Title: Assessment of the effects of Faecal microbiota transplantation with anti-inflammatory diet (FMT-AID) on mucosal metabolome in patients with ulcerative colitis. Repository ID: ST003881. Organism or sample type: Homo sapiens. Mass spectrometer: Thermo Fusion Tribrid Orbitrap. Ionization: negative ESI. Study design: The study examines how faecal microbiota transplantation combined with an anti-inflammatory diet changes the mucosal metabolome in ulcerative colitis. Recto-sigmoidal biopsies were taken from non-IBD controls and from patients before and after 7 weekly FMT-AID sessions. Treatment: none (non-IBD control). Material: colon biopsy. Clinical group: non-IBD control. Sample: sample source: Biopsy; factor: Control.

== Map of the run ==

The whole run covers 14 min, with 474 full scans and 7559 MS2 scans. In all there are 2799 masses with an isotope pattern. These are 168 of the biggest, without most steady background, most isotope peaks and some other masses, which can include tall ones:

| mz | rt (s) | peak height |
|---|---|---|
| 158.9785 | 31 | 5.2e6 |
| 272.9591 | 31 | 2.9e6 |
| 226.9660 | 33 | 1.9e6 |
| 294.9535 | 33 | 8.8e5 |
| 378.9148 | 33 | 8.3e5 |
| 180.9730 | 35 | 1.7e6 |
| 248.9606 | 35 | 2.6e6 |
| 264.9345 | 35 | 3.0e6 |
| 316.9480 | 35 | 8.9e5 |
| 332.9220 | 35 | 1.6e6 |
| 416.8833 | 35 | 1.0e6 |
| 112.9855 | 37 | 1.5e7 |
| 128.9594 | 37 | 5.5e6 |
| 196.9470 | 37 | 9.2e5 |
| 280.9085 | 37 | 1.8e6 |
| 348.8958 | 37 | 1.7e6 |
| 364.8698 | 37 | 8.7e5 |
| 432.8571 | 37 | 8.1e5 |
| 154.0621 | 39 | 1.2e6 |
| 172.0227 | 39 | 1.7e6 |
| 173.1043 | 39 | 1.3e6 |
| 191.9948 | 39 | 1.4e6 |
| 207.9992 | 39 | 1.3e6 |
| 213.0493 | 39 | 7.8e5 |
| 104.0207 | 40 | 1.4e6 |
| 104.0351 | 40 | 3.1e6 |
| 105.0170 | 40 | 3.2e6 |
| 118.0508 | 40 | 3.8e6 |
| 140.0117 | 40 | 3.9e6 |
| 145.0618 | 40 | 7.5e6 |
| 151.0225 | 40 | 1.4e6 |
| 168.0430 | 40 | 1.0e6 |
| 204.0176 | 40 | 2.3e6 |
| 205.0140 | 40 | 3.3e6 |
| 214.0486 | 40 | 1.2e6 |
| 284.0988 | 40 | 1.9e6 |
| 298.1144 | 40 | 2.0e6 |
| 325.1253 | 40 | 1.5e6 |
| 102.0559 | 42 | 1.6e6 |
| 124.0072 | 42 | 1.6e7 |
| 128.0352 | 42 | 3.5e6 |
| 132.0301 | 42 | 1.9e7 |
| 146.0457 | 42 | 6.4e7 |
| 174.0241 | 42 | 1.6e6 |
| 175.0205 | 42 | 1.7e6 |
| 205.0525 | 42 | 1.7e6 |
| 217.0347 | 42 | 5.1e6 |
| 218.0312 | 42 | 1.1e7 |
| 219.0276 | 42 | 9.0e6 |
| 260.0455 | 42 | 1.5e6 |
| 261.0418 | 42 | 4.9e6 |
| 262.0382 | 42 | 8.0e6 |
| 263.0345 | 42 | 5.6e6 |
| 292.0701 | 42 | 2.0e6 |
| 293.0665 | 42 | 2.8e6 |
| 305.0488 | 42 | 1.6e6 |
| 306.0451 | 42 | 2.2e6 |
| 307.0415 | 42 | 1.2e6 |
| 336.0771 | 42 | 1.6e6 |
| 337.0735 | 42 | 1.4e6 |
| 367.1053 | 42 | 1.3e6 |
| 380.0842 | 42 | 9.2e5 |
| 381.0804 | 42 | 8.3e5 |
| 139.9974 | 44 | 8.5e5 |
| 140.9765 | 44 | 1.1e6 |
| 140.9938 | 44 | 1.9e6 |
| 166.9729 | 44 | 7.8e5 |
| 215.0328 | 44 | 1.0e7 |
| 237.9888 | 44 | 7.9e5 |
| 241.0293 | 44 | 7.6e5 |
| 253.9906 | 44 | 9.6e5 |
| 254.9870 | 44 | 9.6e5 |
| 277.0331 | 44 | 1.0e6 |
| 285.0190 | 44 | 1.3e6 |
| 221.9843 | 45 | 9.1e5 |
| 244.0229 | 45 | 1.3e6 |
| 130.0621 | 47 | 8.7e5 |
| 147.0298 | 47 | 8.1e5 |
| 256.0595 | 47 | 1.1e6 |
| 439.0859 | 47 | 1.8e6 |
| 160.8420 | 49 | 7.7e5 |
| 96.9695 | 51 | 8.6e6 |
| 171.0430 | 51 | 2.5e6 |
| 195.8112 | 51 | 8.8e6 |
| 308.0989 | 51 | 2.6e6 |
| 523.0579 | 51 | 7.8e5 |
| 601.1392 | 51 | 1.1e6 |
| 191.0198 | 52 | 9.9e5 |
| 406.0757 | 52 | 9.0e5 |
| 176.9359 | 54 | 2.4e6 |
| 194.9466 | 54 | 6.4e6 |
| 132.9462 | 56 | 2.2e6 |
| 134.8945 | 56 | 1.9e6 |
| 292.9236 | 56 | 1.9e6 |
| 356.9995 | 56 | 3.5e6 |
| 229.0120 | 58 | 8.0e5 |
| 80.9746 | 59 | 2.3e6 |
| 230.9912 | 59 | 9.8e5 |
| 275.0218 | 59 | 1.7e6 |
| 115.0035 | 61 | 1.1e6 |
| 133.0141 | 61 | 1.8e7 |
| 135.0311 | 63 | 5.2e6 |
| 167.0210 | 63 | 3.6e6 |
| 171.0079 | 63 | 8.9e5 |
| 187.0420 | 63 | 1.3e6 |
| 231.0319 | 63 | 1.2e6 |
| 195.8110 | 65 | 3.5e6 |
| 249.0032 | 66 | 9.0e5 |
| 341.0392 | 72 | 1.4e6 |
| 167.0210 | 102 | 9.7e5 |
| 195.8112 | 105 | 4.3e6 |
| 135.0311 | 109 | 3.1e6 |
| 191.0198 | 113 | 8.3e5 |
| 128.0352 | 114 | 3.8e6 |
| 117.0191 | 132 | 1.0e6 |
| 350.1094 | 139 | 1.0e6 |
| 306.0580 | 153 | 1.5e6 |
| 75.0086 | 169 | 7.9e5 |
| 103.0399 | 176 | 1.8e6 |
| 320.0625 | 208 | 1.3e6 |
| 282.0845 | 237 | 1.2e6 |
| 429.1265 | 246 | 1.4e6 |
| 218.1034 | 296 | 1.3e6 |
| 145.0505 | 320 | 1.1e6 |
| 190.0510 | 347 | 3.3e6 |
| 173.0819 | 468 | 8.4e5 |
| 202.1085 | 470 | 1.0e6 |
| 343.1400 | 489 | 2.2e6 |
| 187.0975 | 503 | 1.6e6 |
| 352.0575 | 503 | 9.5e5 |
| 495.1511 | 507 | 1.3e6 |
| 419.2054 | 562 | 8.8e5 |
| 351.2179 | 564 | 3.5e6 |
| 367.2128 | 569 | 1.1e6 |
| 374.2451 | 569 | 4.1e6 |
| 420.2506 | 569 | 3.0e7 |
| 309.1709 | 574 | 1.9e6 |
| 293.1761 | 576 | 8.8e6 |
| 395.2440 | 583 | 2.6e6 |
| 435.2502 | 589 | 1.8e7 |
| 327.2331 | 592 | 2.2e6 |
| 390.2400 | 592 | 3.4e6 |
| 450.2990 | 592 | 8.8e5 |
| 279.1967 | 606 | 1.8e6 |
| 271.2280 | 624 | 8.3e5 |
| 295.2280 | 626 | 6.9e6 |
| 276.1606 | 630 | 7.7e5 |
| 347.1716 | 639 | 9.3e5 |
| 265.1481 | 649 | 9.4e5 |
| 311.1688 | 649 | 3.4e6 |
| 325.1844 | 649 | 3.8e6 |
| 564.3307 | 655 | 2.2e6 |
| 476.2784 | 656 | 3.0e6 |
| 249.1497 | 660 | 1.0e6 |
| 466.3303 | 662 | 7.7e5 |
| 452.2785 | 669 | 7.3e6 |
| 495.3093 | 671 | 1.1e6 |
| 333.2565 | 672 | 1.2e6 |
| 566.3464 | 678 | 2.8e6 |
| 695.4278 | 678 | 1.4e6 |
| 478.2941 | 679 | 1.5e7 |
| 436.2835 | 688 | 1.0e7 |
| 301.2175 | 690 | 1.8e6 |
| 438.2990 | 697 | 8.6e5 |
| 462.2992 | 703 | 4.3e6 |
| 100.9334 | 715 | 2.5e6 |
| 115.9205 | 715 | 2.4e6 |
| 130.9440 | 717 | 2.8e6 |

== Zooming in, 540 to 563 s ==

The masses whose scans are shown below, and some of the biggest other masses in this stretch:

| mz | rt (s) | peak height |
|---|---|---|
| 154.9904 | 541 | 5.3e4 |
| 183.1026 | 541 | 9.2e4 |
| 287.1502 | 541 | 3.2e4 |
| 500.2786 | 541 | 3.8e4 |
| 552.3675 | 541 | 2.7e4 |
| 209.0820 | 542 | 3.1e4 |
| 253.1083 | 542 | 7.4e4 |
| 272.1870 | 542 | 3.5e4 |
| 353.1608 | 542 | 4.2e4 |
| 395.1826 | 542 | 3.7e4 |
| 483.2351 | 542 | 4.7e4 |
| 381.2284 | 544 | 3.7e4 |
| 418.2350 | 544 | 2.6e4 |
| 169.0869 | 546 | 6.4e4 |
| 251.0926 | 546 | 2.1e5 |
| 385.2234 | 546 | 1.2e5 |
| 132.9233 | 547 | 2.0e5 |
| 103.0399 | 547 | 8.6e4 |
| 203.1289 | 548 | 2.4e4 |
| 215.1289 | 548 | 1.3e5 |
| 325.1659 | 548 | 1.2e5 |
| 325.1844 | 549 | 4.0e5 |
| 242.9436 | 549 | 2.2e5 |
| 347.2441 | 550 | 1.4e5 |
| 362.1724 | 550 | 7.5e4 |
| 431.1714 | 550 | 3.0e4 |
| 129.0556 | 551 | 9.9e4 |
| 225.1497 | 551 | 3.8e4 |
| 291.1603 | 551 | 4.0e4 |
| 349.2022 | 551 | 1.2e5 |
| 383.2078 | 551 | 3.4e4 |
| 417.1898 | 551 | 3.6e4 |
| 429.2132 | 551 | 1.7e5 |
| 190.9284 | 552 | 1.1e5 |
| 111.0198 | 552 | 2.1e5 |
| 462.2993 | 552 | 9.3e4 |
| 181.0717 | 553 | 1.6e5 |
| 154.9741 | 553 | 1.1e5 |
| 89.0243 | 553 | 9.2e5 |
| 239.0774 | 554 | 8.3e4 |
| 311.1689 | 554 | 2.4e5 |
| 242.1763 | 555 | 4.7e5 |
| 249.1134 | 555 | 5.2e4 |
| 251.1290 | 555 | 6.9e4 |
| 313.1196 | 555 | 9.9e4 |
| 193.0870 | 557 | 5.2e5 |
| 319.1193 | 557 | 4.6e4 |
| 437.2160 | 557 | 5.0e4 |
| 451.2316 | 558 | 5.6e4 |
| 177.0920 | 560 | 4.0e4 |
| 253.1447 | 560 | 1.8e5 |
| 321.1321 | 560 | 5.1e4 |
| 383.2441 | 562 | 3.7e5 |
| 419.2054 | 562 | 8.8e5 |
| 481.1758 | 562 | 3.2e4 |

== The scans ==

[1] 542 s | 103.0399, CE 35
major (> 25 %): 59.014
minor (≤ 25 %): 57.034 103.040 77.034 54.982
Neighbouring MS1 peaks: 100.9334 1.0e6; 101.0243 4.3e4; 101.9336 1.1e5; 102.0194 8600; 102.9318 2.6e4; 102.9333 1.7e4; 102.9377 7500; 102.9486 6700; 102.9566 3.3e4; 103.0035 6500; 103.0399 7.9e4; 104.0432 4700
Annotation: Best ion formula, uncertain: C4H7O3-. The spectrum may be mixed.
Assigned peaks:
  103.040 C4H7O3- precursor
  59.014 C2H3O2- (C2H4O lost)
  57.034 C3H5O- (CH2O2 lost)

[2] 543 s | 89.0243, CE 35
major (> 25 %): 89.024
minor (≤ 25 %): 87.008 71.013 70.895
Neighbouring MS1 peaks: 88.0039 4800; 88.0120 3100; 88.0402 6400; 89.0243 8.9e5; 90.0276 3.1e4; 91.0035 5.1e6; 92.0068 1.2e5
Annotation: Composition C3H5O3-; not identified further. A better scan would help confirm this.

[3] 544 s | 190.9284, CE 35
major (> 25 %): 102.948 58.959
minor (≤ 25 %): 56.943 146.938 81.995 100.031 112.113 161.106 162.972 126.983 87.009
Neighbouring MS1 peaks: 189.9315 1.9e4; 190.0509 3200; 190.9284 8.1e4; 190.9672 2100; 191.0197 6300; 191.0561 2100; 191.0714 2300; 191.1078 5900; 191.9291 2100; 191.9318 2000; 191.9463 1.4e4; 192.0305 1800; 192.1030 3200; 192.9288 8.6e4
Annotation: Reads as inorganic or metal-containing ion.

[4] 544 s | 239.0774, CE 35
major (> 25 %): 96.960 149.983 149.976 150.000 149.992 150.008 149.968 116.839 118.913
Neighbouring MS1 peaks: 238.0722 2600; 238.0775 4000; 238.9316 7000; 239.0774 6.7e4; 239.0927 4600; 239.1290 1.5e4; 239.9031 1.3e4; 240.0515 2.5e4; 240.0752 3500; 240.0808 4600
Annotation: Best ion formula, uncertain: C8H15O8-. A better scan would help confirm this. Some main peaks are unassigned, so the spectrum may be mixed.

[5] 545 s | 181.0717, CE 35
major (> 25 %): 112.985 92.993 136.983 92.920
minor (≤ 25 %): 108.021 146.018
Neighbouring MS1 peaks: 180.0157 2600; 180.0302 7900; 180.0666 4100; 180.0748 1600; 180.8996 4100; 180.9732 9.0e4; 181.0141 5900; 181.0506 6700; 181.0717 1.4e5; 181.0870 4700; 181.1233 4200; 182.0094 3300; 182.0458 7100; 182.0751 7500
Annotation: Best ion formula, uncertain: C6H13O6-. Some main peaks are unassigned, so the spectrum may be mixed.

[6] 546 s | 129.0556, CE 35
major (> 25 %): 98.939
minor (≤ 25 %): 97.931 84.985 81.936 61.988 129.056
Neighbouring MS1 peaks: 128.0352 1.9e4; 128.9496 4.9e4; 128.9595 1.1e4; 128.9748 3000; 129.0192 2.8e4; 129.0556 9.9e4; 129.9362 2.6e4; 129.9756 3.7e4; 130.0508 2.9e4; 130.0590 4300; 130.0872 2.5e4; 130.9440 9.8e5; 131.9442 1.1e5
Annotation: Best ion formula, uncertain: C6H9O3-. A better scan would help confirm this. Some main peaks are unassigned, so the spectrum may be mixed. The spectrum may be mixed.

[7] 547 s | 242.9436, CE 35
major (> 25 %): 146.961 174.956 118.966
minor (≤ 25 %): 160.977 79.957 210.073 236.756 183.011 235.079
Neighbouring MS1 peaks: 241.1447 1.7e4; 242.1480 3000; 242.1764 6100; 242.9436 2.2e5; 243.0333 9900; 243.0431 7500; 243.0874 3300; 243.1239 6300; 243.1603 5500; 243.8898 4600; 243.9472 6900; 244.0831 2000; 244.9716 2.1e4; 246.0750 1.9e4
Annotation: Reads as inorganic or metal-containing ion. A better scan would help confirm this.

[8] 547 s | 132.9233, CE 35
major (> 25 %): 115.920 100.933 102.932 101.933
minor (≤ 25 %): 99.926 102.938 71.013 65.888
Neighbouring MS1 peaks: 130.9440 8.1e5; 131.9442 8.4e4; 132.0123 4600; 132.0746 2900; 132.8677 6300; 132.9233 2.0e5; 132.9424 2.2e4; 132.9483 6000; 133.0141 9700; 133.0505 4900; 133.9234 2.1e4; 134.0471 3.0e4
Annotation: Reads as inorganic or metal-containing ion.

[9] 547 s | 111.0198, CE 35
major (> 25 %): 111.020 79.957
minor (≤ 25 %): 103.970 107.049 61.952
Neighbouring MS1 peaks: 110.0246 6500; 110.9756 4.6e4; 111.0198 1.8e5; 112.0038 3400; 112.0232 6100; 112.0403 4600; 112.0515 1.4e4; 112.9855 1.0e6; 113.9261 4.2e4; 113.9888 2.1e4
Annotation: Reads as inorganic or metal-containing ion.

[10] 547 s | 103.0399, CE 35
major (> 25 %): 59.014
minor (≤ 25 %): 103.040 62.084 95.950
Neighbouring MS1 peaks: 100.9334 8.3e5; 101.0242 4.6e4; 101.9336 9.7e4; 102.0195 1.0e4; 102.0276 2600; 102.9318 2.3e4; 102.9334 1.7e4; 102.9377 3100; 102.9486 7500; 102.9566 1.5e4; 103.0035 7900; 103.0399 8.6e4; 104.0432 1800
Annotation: Best ion formula, uncertain: C4H7O3-.
Assigned peaks:
  103.040 C4H7O3- precursor
  59.014 C2H3O2- (C2H4O lost)

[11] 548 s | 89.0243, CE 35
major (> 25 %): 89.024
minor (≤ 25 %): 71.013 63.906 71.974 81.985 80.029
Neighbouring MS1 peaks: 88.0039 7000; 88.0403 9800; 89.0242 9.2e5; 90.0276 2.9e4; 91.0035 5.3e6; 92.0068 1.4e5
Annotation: Best ion formula, uncertain: C3H5O3-.

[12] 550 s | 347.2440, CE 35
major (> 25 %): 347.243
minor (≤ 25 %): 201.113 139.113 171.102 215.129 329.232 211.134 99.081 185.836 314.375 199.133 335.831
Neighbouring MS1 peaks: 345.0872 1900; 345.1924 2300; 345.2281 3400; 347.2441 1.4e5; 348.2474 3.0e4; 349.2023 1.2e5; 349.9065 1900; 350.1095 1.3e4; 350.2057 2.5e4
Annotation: Likely formula C18H36O6 ([M-H]-, ion C18H35O6-). Likely class: Fatty Acyls.
Assigned peaks:
  347.243 C18H35O6- precursor
  215.129 C11H19O4-
  201.113 C10H17O4-
  199.133 C11H19O3-
  171.102 C9H15O3-
  139.113 C9H15O-
  99.081 C6H11O-
Structure candidates for C18H36O6 [M-H]-, most likely first:
  9,10,12,13-Tetrahydroxyoctadecanoic acid, CCCCCC(O)C(O)CC(O)C(O)CCCCCCCC(=O)O 0.50
  not listed 0.50

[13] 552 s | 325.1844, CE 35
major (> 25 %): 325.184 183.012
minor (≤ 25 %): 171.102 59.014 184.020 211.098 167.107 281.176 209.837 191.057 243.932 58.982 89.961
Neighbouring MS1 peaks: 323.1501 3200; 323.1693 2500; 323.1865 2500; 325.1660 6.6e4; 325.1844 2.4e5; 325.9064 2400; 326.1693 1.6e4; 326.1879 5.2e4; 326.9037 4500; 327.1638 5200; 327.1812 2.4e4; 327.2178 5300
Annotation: Likely formula C18H30O3S ([M-H]-, ion C18H29O3S-). Likely class: Benzene and substituted derivatives.
Assigned peaks:
  325.184 C18H29O3S- precursor
  184.020 C8H8O3S-•
  183.012 C8H7O3S-
  171.102 C9H15O3-
  167.107 C10H15O2-
  59.014 C2H3O2-
Structure candidates for C18H30O3S [M-H]-, most likely first:
  4-dodecan-2-ylbenzenesulfonic acid, CCCCCCCCCCC(C)c1ccc(S(=O)(=O)O)cc1 0.24
  4-dodecan-3-ylbenzenesulfonic acid, CCCCCCCCCC(CC)c1ccc(S(=O)(=O)O)cc1 0.23
  Dodecylbenzenesulfonic acid, CCCCCCCCCCCCc1ccc(S(=O)(=O)O)cc1 0.05
  not listed 0.48

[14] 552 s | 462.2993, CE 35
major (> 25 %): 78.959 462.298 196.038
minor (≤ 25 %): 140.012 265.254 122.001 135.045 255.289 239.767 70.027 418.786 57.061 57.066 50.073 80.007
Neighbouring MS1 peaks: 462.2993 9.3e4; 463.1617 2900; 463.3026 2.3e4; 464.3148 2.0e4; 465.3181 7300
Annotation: Composition C23H45NO6P-; not identified further. Likely class: Glycerophospholipids.
Assigned peaks:
  462.298 C23H45NO6P- precursor
  196.038 C5H11NO5P-
  140.012 C2H7NO4P-
  135.045 C8H7O2-
  122.001 C2H5NO3P-
  78.959 O3P-

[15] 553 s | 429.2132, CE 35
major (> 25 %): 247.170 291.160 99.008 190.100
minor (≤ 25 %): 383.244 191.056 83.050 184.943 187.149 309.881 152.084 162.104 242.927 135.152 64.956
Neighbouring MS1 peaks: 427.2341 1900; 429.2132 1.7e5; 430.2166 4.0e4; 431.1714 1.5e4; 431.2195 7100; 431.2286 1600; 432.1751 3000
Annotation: Best ion formula, uncertain: C21H33O9-.
Assigned peaks:
  291.160 C17H23O4-
  247.170 C16H23O2-
  191.056 C7H11O6-
  190.100 C12H14O2-•
  99.008 C4H3O3-
  83.050 C5H7O-

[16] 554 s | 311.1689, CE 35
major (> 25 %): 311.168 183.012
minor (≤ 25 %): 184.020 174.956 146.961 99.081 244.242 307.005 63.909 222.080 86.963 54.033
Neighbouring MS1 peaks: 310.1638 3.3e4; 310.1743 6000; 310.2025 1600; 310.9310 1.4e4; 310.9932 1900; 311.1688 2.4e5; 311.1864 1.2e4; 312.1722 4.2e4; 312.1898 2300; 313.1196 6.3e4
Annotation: Likely formula C17H28O3S ([M-H]-, ion C17H27O3S-).
Assigned peaks:
  311.168 C17H27O3S- precursor
  184.020 C8H8O3S-•
  183.012 C8H7O3S-
  99.081 C6H11O-
Structure candidates for C17H28O3S [M-H]-, most likely first:
  4-undecan-3-ylbenzenesulfonic acid, CCCCCCCCC(CC)c1ccc(S(=O)(=O)O)cc1 0.12
  4-undecan-6-ylbenzenesulfonic acid, CCCCCC(CCCCC)c1ccc(S(=O)(=O)O)cc1 0.11
  4-undecan-2-ylbenzenesulfonic acid, CCCCCCCCCC(C)c1ccc(S(=O)(=O)O)cc1 0.06
  C11-LAS, CCCCCCC(CCCC)c1ccc(S(=O)(=O)O)cc1 0.05
  not listed 0.66

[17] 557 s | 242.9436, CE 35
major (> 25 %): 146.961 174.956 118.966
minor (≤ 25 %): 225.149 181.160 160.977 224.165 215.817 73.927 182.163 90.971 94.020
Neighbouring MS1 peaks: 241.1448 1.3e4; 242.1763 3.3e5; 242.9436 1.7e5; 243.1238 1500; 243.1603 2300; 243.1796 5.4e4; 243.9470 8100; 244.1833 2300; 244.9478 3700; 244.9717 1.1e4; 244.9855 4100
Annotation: Reads as inorganic or metal-containing ion. A better scan would help confirm this.

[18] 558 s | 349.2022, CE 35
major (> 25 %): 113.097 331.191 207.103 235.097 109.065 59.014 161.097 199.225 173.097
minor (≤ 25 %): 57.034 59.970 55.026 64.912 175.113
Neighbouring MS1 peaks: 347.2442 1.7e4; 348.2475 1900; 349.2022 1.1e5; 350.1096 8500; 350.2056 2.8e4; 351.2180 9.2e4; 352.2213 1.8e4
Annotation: Likely formula C20H30O5 ([M-H]-, ion C20H29O5-).
Assigned peaks:
  331.191 C20H27O4- (H2O lost)
  235.097 C13H15O4-
  207.103 C12H15O3-
  175.113 C12H15O-
  173.097 C12H13O-
  161.097 C11H13O-
  113.097 C7H13O-
  109.065 C7H9O-
  59.014 C2H3O2-
  57.034 C3H5O-
Structure candidates for C20H30O5 [M-H]-, most likely first:
  15-dehydro-prostaglandin I2, CCCCCC(=O)C=CC1C(O)CC2OC(=CCCCC(=O)O)CC21 0.38
  CCCCCC(=O)C=CC1=C(CCCC(O)CCC(=O)O)CCC1=O 0.12
  CCCCCC(O)C=CC1C(CC=CCCCC(=O)O)C(=O)C2OC21 0.03
  not listed 0.47

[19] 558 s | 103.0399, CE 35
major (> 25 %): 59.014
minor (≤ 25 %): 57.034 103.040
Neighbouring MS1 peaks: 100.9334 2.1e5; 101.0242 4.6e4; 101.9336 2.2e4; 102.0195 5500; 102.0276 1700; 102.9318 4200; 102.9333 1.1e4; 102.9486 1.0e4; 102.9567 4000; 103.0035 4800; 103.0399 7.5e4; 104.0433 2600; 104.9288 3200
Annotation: Composition C4H7O3-; not identified further.
Assigned peaks:
  103.040 C4H7O3- precursor
  59.014 C2H3O2- (C2H4O lost)
  57.034 C3H5O- (CH2O2 lost)

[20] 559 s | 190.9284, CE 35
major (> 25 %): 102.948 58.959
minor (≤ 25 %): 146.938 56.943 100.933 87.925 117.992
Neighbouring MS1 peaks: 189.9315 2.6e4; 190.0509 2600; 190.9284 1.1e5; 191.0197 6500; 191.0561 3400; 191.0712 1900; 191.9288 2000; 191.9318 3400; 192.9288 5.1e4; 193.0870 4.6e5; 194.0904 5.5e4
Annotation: Reads as inorganic or metal-containing ion.

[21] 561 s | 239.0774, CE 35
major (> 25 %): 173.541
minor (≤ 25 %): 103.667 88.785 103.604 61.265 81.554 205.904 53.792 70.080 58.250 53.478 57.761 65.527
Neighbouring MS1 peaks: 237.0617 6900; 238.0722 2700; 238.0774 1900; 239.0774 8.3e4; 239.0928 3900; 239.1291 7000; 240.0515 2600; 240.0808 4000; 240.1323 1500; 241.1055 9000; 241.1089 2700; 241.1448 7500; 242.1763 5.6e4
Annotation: Composition C8H15O8-; not identified further. A better scan would help confirm this. Some main peaks are unassigned, so the spectrum may be mixed.

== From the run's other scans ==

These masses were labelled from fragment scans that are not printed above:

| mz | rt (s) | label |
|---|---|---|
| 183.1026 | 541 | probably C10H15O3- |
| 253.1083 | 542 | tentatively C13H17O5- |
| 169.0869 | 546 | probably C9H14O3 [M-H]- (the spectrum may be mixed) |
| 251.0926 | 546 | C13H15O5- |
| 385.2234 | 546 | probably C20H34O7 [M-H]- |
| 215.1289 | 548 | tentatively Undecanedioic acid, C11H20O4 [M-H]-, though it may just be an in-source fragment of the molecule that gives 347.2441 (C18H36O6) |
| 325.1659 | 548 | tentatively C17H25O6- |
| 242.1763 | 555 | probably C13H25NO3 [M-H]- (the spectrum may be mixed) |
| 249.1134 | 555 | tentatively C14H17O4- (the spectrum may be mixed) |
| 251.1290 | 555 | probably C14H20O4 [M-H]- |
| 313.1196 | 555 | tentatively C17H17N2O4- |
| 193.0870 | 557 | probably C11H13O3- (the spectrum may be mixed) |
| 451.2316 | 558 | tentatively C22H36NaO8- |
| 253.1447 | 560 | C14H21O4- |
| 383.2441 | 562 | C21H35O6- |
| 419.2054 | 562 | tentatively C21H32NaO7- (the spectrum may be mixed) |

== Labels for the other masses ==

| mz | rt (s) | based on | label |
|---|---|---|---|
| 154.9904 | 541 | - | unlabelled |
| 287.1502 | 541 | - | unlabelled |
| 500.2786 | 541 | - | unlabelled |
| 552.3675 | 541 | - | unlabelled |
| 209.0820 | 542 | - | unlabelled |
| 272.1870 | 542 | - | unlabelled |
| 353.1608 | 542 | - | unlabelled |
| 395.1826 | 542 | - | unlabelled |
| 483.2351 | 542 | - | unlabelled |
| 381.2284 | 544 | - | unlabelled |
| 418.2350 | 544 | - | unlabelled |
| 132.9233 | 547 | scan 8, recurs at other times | probably an inorganic or metal-containing ion (perhaps background, or a peak's tail) |
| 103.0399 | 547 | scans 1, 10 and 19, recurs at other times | tentatively C4H7O3- (the spectrum may be mixed) (perhaps background, or a peak's tail) |
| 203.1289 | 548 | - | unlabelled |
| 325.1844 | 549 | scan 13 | probably C18H30O3S [M-H]- |
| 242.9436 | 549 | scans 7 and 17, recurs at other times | probably an inorganic or metal-containing ion (perhaps background, or a peak's tail) |
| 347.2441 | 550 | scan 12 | probably C18H36O6 [M-H]- |
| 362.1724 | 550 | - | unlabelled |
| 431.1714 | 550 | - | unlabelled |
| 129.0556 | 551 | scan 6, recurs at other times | tentatively C6H9O3- (the spectrum may be mixed) (perhaps background, or a peak's tail) |
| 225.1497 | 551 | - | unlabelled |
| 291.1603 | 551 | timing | probably an in-source fragment of the molecule that gives 429.2132 (tentatively C21H33O9-) |
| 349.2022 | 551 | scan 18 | probably C20H30O5 [M-H]- |
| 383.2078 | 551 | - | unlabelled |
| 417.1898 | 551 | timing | probably [M-H+HCOONa]- of the molecule that gives 349.2022 (C20H30O5) |
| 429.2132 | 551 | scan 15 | tentatively C21H33O9- |
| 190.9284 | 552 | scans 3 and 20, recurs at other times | probably an inorganic or metal-containing ion (perhaps background, or a peak's tail) |
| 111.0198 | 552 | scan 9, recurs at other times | probably an inorganic or metal-containing ion (perhaps background, or a peak's tail) |
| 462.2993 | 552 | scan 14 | C23H45NO6P- |
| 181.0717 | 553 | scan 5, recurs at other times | tentatively C6H13O6- (the spectrum may be mixed) (perhaps background, or a peak's tail) |
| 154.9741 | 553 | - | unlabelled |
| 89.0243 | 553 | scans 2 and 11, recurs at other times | probably C3H5O3- (perhaps background, or a peak's tail) |
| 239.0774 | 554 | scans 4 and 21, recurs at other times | tentatively C8H15O8- (the spectrum may be mixed) (perhaps background, or a peak's tail) |
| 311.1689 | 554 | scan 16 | probably C17H28O3S [M-H]- |
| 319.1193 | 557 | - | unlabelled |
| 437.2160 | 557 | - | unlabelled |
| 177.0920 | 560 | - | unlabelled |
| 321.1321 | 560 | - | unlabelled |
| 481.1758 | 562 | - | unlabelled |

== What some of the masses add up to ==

- At 551 s, 2 masses probably come from one molecule, C20H30O5: 349.2022 [M-H]- and 417.1898 [M-H+HCOONa]-.